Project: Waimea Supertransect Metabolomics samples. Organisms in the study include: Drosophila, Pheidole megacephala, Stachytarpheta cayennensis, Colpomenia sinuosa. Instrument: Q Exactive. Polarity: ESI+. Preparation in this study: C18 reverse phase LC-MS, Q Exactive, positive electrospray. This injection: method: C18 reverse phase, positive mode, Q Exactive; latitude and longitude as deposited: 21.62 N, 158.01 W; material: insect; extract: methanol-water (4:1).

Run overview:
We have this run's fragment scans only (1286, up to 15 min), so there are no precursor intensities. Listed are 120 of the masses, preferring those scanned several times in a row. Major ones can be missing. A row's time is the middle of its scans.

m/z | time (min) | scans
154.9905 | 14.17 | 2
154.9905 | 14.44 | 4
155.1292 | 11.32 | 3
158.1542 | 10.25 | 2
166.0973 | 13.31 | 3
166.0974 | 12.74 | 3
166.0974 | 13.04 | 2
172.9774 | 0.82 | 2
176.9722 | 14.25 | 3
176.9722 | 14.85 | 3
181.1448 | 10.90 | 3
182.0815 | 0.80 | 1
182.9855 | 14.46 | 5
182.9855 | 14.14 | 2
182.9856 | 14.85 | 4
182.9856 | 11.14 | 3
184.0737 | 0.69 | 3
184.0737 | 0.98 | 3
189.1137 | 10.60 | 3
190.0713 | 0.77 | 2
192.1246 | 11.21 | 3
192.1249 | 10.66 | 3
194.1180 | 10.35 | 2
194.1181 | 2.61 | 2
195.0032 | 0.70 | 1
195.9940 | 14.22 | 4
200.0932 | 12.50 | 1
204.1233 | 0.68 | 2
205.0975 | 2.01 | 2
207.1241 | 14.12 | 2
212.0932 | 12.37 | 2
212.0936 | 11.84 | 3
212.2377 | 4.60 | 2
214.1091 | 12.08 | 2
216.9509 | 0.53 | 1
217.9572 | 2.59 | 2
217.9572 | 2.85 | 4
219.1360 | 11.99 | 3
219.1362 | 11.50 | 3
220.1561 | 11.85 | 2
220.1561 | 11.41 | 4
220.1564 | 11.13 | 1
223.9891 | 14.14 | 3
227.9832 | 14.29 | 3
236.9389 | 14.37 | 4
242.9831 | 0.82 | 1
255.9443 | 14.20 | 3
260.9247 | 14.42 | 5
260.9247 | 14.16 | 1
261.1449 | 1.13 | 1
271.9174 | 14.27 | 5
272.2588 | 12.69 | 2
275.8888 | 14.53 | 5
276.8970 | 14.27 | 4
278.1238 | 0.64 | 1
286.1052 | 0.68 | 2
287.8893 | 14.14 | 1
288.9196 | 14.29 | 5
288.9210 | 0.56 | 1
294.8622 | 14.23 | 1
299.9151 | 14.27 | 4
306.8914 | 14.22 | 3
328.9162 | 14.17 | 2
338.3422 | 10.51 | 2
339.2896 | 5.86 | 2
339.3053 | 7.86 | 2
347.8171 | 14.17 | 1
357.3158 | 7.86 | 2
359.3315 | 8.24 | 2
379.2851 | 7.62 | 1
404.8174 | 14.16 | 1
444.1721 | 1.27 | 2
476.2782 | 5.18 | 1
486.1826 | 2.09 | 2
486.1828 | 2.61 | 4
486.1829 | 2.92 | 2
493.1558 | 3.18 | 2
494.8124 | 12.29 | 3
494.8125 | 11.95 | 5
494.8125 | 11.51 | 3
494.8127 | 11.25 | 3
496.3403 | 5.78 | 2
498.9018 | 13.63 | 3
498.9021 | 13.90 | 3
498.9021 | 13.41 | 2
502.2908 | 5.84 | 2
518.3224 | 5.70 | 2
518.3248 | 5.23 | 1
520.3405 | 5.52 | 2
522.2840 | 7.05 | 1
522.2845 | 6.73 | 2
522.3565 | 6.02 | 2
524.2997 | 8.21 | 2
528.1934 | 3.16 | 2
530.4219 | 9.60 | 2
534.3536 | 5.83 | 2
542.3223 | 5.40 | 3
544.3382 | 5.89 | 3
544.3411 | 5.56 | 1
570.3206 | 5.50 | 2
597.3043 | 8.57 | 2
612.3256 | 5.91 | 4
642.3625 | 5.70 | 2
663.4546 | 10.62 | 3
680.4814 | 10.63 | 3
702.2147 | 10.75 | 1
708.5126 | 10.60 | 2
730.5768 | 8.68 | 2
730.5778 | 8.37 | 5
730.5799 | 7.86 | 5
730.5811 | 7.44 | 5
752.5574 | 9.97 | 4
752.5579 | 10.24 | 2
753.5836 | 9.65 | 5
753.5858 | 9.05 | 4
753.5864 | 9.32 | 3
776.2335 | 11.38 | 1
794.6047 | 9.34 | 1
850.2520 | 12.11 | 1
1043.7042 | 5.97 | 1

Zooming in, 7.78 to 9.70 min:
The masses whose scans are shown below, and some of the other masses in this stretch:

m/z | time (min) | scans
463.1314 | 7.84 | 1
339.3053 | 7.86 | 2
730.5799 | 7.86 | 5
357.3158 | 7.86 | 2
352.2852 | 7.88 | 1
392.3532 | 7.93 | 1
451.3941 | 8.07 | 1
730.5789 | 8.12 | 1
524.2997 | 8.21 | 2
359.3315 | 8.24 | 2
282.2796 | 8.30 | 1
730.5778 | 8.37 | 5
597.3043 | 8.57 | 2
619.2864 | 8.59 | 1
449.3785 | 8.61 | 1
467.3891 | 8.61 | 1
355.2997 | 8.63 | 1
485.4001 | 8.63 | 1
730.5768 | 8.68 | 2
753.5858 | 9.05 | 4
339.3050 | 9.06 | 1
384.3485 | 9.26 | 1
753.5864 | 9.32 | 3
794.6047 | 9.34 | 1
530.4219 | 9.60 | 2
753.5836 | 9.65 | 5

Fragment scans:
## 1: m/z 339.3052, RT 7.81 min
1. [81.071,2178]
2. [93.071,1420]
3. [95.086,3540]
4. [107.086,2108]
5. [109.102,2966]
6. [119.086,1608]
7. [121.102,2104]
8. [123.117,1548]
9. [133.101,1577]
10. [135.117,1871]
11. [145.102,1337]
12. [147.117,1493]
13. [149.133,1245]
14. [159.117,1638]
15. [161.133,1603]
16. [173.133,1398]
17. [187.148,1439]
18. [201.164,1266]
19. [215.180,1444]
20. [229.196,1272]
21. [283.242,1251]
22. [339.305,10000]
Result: Best ion formula, uncertain: C25H39+.
Peak assignments:
m/z 339.305 precursor
m/z 283.242 C21H31+ (loss of C4H8)
m/z 229.196 C17H25+
m/z 215.180 C16H23+
m/z 201.164 C15H21+
m/z 187.148 C14H19+
m/z 173.133 C13H17+
m/z 161.133 C12H17+
m/z 159.117 C12H15+
m/z 149.133 C11H17+
m/z 147.117 C11H15+
m/z 145.102 C11H13+
m/z 135.117 C10H15+
m/z 133.101 C10H13+
m/z 123.117 C9H15+
m/z 121.102 C9H13+
m/z 119.086 C9H11+
m/z 109.102 C8H13+
m/z 107.086 C8H11+
m/z 95.086 C7H11+
m/z 93.071 C7H9+
m/z 81.071 C6H9+

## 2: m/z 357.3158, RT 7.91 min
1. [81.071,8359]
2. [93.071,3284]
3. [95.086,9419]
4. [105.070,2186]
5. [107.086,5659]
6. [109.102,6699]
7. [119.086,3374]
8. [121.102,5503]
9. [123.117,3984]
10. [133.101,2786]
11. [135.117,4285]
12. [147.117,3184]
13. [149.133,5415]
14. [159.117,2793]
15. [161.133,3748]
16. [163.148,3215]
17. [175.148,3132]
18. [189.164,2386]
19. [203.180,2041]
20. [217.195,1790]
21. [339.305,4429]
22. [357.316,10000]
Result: Ion formula C25H41O+; adduct and structure open.
Peak assignments:
m/z 357.316 precursor
m/z 339.305 C25H39+ (loss of H2O)
m/z 217.195 C16H25+
m/z 203.180 C15H23+
m/z 189.164 C14H21+
m/z 175.148 C13H19+
m/z 163.148 C12H19+
m/z 161.133 C12H17+
m/z 159.117 C12H15+
m/z 149.133 C11H17+
m/z 147.117 C11H15+
m/z 135.117 C10H15+
m/z 133.101 C10H13+
m/z 123.117 C9H15+
m/z 121.102 C9H13+
m/z 119.086 C9H11+
m/z 109.102 C8H13+
m/z 107.086 C8H11+
m/z 105.070 C8H9+
m/z 95.086 C7H11+
m/z 93.071 C7H9+
m/z 81.071 C6H9+

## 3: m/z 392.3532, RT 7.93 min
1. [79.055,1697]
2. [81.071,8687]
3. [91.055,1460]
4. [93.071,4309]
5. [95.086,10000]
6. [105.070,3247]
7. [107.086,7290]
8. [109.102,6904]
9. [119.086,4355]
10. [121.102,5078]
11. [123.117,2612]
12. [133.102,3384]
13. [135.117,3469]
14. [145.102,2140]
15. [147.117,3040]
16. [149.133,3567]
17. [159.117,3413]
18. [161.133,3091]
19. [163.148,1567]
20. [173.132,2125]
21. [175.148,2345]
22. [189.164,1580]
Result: Ion formula C25H46NO2+; adduct and structure open.
Peak assignments:
m/z 189.164 C14H21+
m/z 175.148 C13H19+
m/z 173.132 C13H17+
m/z 163.148 C12H19+
m/z 161.133 C12H17+
m/z 159.117 C12H15+
m/z 149.133 C11H17+
m/z 147.117 C11H15+
m/z 145.102 C11H13+
m/z 135.117 C10H15+
m/z 133.102 C10H13+
m/z 123.117 C9H15+
m/z 121.102 C9H13+
m/z 119.086 C9H11+
m/z 109.102 C8H13+
m/z 107.086 C8H11+
m/z 105.070 C8H9+
m/z 95.086 C7H11+
m/z 93.071 C7H9+
m/z 91.055 C7H7+
m/z 81.071 C6H9+
m/z 79.055 C6H7+

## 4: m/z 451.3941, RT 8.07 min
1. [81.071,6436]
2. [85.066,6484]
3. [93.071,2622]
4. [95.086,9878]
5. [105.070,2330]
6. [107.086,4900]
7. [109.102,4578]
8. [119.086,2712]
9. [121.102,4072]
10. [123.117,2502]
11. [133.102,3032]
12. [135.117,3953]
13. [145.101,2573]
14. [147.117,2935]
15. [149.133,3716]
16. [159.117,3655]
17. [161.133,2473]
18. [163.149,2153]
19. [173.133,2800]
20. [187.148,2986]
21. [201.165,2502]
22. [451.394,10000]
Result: Ion formula C32H51O+; adduct and structure open.
Peak assignments:
m/z 451.394 precursor
m/z 201.165 C15H21+
m/z 187.148 C14H19+
m/z 173.133 C13H17+
m/z 163.149 C12H19+
m/z 161.133 C12H17+
m/z 159.117 C12H15+
m/z 149.133 C11H17+
m/z 147.117 C11H15+
m/z 145.101 C11H13+
m/z 135.117 C10H15+
m/z 133.102 C10H13+
m/z 123.117 C9H15+
m/z 121.102 C9H13+
m/z 119.086 C9H11+
m/z 109.102 C8H13+
m/z 107.086 C8H11+
m/z 105.070 C8H9+
m/z 95.086 C7H11+
m/z 93.071 C7H9+
m/z 85.066 C5H9O+
m/z 81.071 C6H9+

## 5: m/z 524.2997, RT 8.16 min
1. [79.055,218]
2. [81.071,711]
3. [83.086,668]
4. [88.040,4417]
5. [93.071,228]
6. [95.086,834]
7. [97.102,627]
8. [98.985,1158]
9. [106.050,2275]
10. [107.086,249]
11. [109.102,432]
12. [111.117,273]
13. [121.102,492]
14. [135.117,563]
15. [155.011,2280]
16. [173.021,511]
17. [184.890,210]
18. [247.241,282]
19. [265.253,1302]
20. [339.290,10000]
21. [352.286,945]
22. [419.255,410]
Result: C24H46NO9P, [M+H]+: LPS 18:1 or an isomer (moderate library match). Double-bond position and branching are not determined.
Peak assignments:
m/z 352.286 C21H38NO3+
m/z 339.290 C21H39O3+
m/z 173.021 C3H10O6P+
m/z 155.011 C3H8O5P+
m/z 121.102 C9H13+
m/z 109.102 C8H13+
m/z 106.050 C3H8NO3+
m/z 98.985 H4O4P+
m/z 93.071 C7H9+
m/z 88.040 C3H6NO2+
m/z 81.071 C6H9+

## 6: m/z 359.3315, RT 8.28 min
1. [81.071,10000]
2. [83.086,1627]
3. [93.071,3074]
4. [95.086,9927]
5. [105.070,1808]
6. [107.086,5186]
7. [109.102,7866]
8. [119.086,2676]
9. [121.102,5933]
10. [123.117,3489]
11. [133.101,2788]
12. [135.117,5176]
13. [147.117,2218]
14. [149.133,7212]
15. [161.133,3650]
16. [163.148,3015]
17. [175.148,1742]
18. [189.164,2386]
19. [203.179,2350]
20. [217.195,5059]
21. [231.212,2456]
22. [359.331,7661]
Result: Ion formula C25H43O+; adduct and structure open.
Peak assignments:
m/z 359.331 precursor
m/z 231.212 C17H27+
m/z 217.195 C16H25+
m/z 189.164 C14H21+
m/z 175.148 C13H19+
m/z 163.148 C12H19+
m/z 161.133 C12H17+
m/z 149.133 C11H17+
m/z 147.117 C11H15+
m/z 135.117 C10H15+
m/z 133.101 C10H13+
m/z 123.117 C9H15+
m/z 121.102 C9H13+
m/z 119.086 C9H11+
m/z 109.102 C8H13+
m/z 107.086 C8H11+
m/z 105.070 C8H9+
m/z 95.086 C7H11+
m/z 93.071 C7H9+
m/z 83.086 C6H11+
m/z 81.071 C6H9+

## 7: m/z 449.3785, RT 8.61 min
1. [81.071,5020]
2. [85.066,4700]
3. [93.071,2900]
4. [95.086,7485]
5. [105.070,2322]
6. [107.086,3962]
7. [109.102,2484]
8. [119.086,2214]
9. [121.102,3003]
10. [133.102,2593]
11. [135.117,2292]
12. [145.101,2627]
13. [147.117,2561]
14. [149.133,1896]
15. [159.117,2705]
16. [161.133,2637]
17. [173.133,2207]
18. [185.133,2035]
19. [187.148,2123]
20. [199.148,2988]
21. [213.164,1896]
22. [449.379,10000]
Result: Ion formula C32H49O+; adduct and structure open. Another ion of the same compound would help confirm this.
Peak assignments:
m/z 449.379 precursor
m/z 213.164 C16H21+
m/z 199.148 C15H19+
m/z 187.148 C14H19+
m/z 185.133 C14H17+
m/z 173.133 C13H17+
m/z 161.133 C12H17+
m/z 159.117 C12H15+
m/z 149.133 C11H17+
m/z 147.117 C11H15+
m/z 145.101 C11H13+
m/z 135.117 C10H15+
m/z 133.102 C10H13+
m/z 121.102 C9H13+
m/z 119.086 C9H11+
m/z 109.102 C8H13+
m/z 107.086 C8H11+
m/z 105.070 C8H9+
m/z 95.086 C7H11+
m/z 93.071 C7H9+
m/z 85.066 C5H9O+
m/z 81.071 C6H9+

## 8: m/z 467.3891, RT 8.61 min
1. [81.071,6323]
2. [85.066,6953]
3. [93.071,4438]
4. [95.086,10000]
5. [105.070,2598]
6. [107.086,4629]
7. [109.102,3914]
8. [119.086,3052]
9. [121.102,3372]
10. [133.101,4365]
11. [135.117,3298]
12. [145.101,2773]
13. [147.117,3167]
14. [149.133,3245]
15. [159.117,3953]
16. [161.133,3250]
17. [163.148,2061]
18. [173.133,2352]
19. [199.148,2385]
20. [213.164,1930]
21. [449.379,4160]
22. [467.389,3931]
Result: Ion formula C32H51O2+; adduct and structure open. Likely class: Prenol lipids.
Peak assignments:
m/z 467.389 precursor
m/z 449.379 C32H49O+ (loss of H2O)
m/z 213.164 C16H21+
m/z 199.148 C15H19+
m/z 173.133 C13H17+
m/z 163.148 C12H19+
m/z 161.133 C12H17+
m/z 159.117 C12H15+
m/z 149.133 C11H17+
m/z 147.117 C11H15+
m/z 145.101 C11H13+
m/z 135.117 C10H15+
m/z 133.101 C10H13+
m/z 121.102 C9H13+
m/z 119.086 C9H11+
m/z 109.102 C8H13+
m/z 107.086 C8H11+
m/z 105.070 C8H9+
m/z 95.086 C7H11+
m/z 93.071 C7H9+
m/z 85.066 C5H9O+
m/z 81.071 C6H9+

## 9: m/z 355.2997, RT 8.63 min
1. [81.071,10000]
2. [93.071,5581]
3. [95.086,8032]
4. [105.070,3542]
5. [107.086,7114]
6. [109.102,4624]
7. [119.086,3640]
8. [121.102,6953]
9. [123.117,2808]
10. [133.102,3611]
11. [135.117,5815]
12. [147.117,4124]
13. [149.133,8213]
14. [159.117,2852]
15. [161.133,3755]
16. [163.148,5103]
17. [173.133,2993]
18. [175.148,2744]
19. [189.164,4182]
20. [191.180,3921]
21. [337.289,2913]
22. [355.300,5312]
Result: Ion formula C25H39O+; adduct and structure open.
Peak assignments:
m/z 355.300 precursor
m/z 191.180 C14H23+
m/z 189.164 C14H21+
m/z 175.148 C13H19+
m/z 173.133 C13H17+
m/z 163.148 C12H19+
m/z 161.133 C12H17+
m/z 159.117 C12H15+
m/z 149.133 C11H17+
m/z 147.117 C11H15+
m/z 135.117 C10H15+
m/z 133.102 C10H13+
m/z 123.117 C9H15+
m/z 121.102 C9H13+
m/z 119.086 C9H11+
m/z 109.102 C8H13+
m/z 107.086 C8H11+
m/z 105.070 C8H9+
m/z 95.086 C7H11+
m/z 93.071 C7H9+
m/z 81.071 C6H9+

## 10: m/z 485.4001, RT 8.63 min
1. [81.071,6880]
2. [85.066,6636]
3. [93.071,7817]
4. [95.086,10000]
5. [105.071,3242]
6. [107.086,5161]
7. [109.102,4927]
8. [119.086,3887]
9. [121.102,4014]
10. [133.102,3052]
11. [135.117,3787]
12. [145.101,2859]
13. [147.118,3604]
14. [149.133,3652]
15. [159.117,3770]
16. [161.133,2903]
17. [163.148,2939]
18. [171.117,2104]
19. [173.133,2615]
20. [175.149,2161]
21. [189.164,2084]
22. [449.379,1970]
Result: C32H53O3+; most likely C32H52O3 as [M+H]+. No structure assigned.
Peak assignments:
m/z 449.379 C32H49O+ (loss of 2 H2O)
m/z 189.164 C14H21+
m/z 175.149 C13H19+
m/z 173.133 C13H17+
m/z 171.117 C13H15+
m/z 163.148 C12H19+
m/z 161.133 C12H17+
m/z 159.117 C12H15+
m/z 149.133 C11H17+
m/z 147.118 C11H15+
m/z 145.101 C11H13+
m/z 135.117 C10H15+
m/z 133.102 C10H13+
m/z 121.102 C9H13+
m/z 119.086 C9H11+
m/z 109.102 C8H13+
m/z 107.086 C8H11+
m/z 105.071 C8H9+
m/z 95.086 C7H11+
m/z 93.071 C7H9+
m/z 85.066 C5H9O+
m/z 81.071 C6H9+
Possible structures for C32H52O3 [M+H]+ (probability):
26% C=C1CC2(CCC(CCC3(O)CCCC(O)C3)C2)C2OC2(C)CCC2C1CC2(C)C1CCCCC1
74% not listed

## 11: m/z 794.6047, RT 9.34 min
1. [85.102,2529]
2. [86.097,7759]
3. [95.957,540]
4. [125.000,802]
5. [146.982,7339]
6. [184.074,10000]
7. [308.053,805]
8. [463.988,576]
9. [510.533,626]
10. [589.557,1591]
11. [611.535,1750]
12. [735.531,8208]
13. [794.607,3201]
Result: Ion formula C44H86NNaO7P+; adduct and structure open. Likely class: Glycerophospholipids.
Peak assignments:
m/z 794.607 precursor
m/z 735.531 C41H77NaO7P+ (loss of C3H9N)
m/z 146.982 C2H5NaO4P+
m/z 86.097 C5H12N+
m/z 85.102 C6H13+

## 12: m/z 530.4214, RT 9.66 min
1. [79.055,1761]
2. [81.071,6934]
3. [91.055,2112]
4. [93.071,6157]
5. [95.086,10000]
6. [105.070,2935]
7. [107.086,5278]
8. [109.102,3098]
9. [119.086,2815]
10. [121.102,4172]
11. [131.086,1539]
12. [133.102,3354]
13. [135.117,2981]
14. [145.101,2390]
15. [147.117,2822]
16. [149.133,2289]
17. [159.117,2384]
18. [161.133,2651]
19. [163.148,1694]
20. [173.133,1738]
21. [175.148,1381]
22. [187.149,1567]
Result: Ion formula C33H56NO4+; adduct and structure open.
Peak assignments:
m/z 187.149 C14H19+
m/z 175.148 C13H19+
m/z 173.133 C13H17+
m/z 163.148 C12H19+
m/z 161.133 C12H17+
m/z 159.117 C12H15+
m/z 149.133 C11H17+
m/z 147.117 C11H15+
m/z 145.101 C11H13+
m/z 135.117 C10H15+
m/z 133.102 C10H13+
m/z 131.086 C10H11+
m/z 121.102 C9H13+
m/z 119.086 C9H11+
m/z 109.102 C8H13+
m/z 107.086 C8H11+
m/z 105.070 C8H9+
m/z 95.086 C7H11+
m/z 93.071 C7H9+
m/z 91.055 C7H7+
m/z 81.071 C6H9+
m/z 79.055 C6H7+

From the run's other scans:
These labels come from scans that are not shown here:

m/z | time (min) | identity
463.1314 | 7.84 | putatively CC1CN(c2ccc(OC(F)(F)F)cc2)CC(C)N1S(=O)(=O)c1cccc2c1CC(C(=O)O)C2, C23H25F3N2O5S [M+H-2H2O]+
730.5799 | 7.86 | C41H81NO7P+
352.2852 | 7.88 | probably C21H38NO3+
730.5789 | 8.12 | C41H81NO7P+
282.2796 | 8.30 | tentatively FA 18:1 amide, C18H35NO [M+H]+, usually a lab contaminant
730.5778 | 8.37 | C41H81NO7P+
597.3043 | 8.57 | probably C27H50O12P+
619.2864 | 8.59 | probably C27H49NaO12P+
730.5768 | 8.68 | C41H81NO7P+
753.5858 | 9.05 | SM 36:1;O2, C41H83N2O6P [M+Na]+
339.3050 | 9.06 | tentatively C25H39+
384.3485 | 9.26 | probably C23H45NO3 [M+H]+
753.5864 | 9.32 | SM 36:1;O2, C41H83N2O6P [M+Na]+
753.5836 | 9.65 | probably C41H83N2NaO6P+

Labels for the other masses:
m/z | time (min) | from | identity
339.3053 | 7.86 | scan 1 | tentatively C25H39+
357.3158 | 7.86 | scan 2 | C25H41O+
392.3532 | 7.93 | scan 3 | C25H46NO2+
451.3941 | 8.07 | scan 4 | C32H51O+
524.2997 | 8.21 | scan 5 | tentatively LPS 18:1 or an isomer, C24H46NO9P [M+H]+
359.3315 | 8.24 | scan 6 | C25H43O+
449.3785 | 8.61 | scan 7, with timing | probably [M+H-2H2O]+ of the molecule that gives 485.4001 (C32H52O3)
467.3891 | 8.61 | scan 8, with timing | probably [M+H-H2O]+ of the molecule that gives 485.4001 (C32H52O3)
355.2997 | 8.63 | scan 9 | C25H39O+
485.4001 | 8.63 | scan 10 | probably C32H52O3 [M+H]+
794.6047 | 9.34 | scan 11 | C44H86NNaO7P+
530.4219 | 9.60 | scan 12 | C33H56NO4+

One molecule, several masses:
- At 8.63 min, 3 masses probably come from one molecule, C32H52O3: 485.4001 [M+H]+, 467.3891 [M+H-H2O]+ and 449.3785 [M+H-2H2O]+.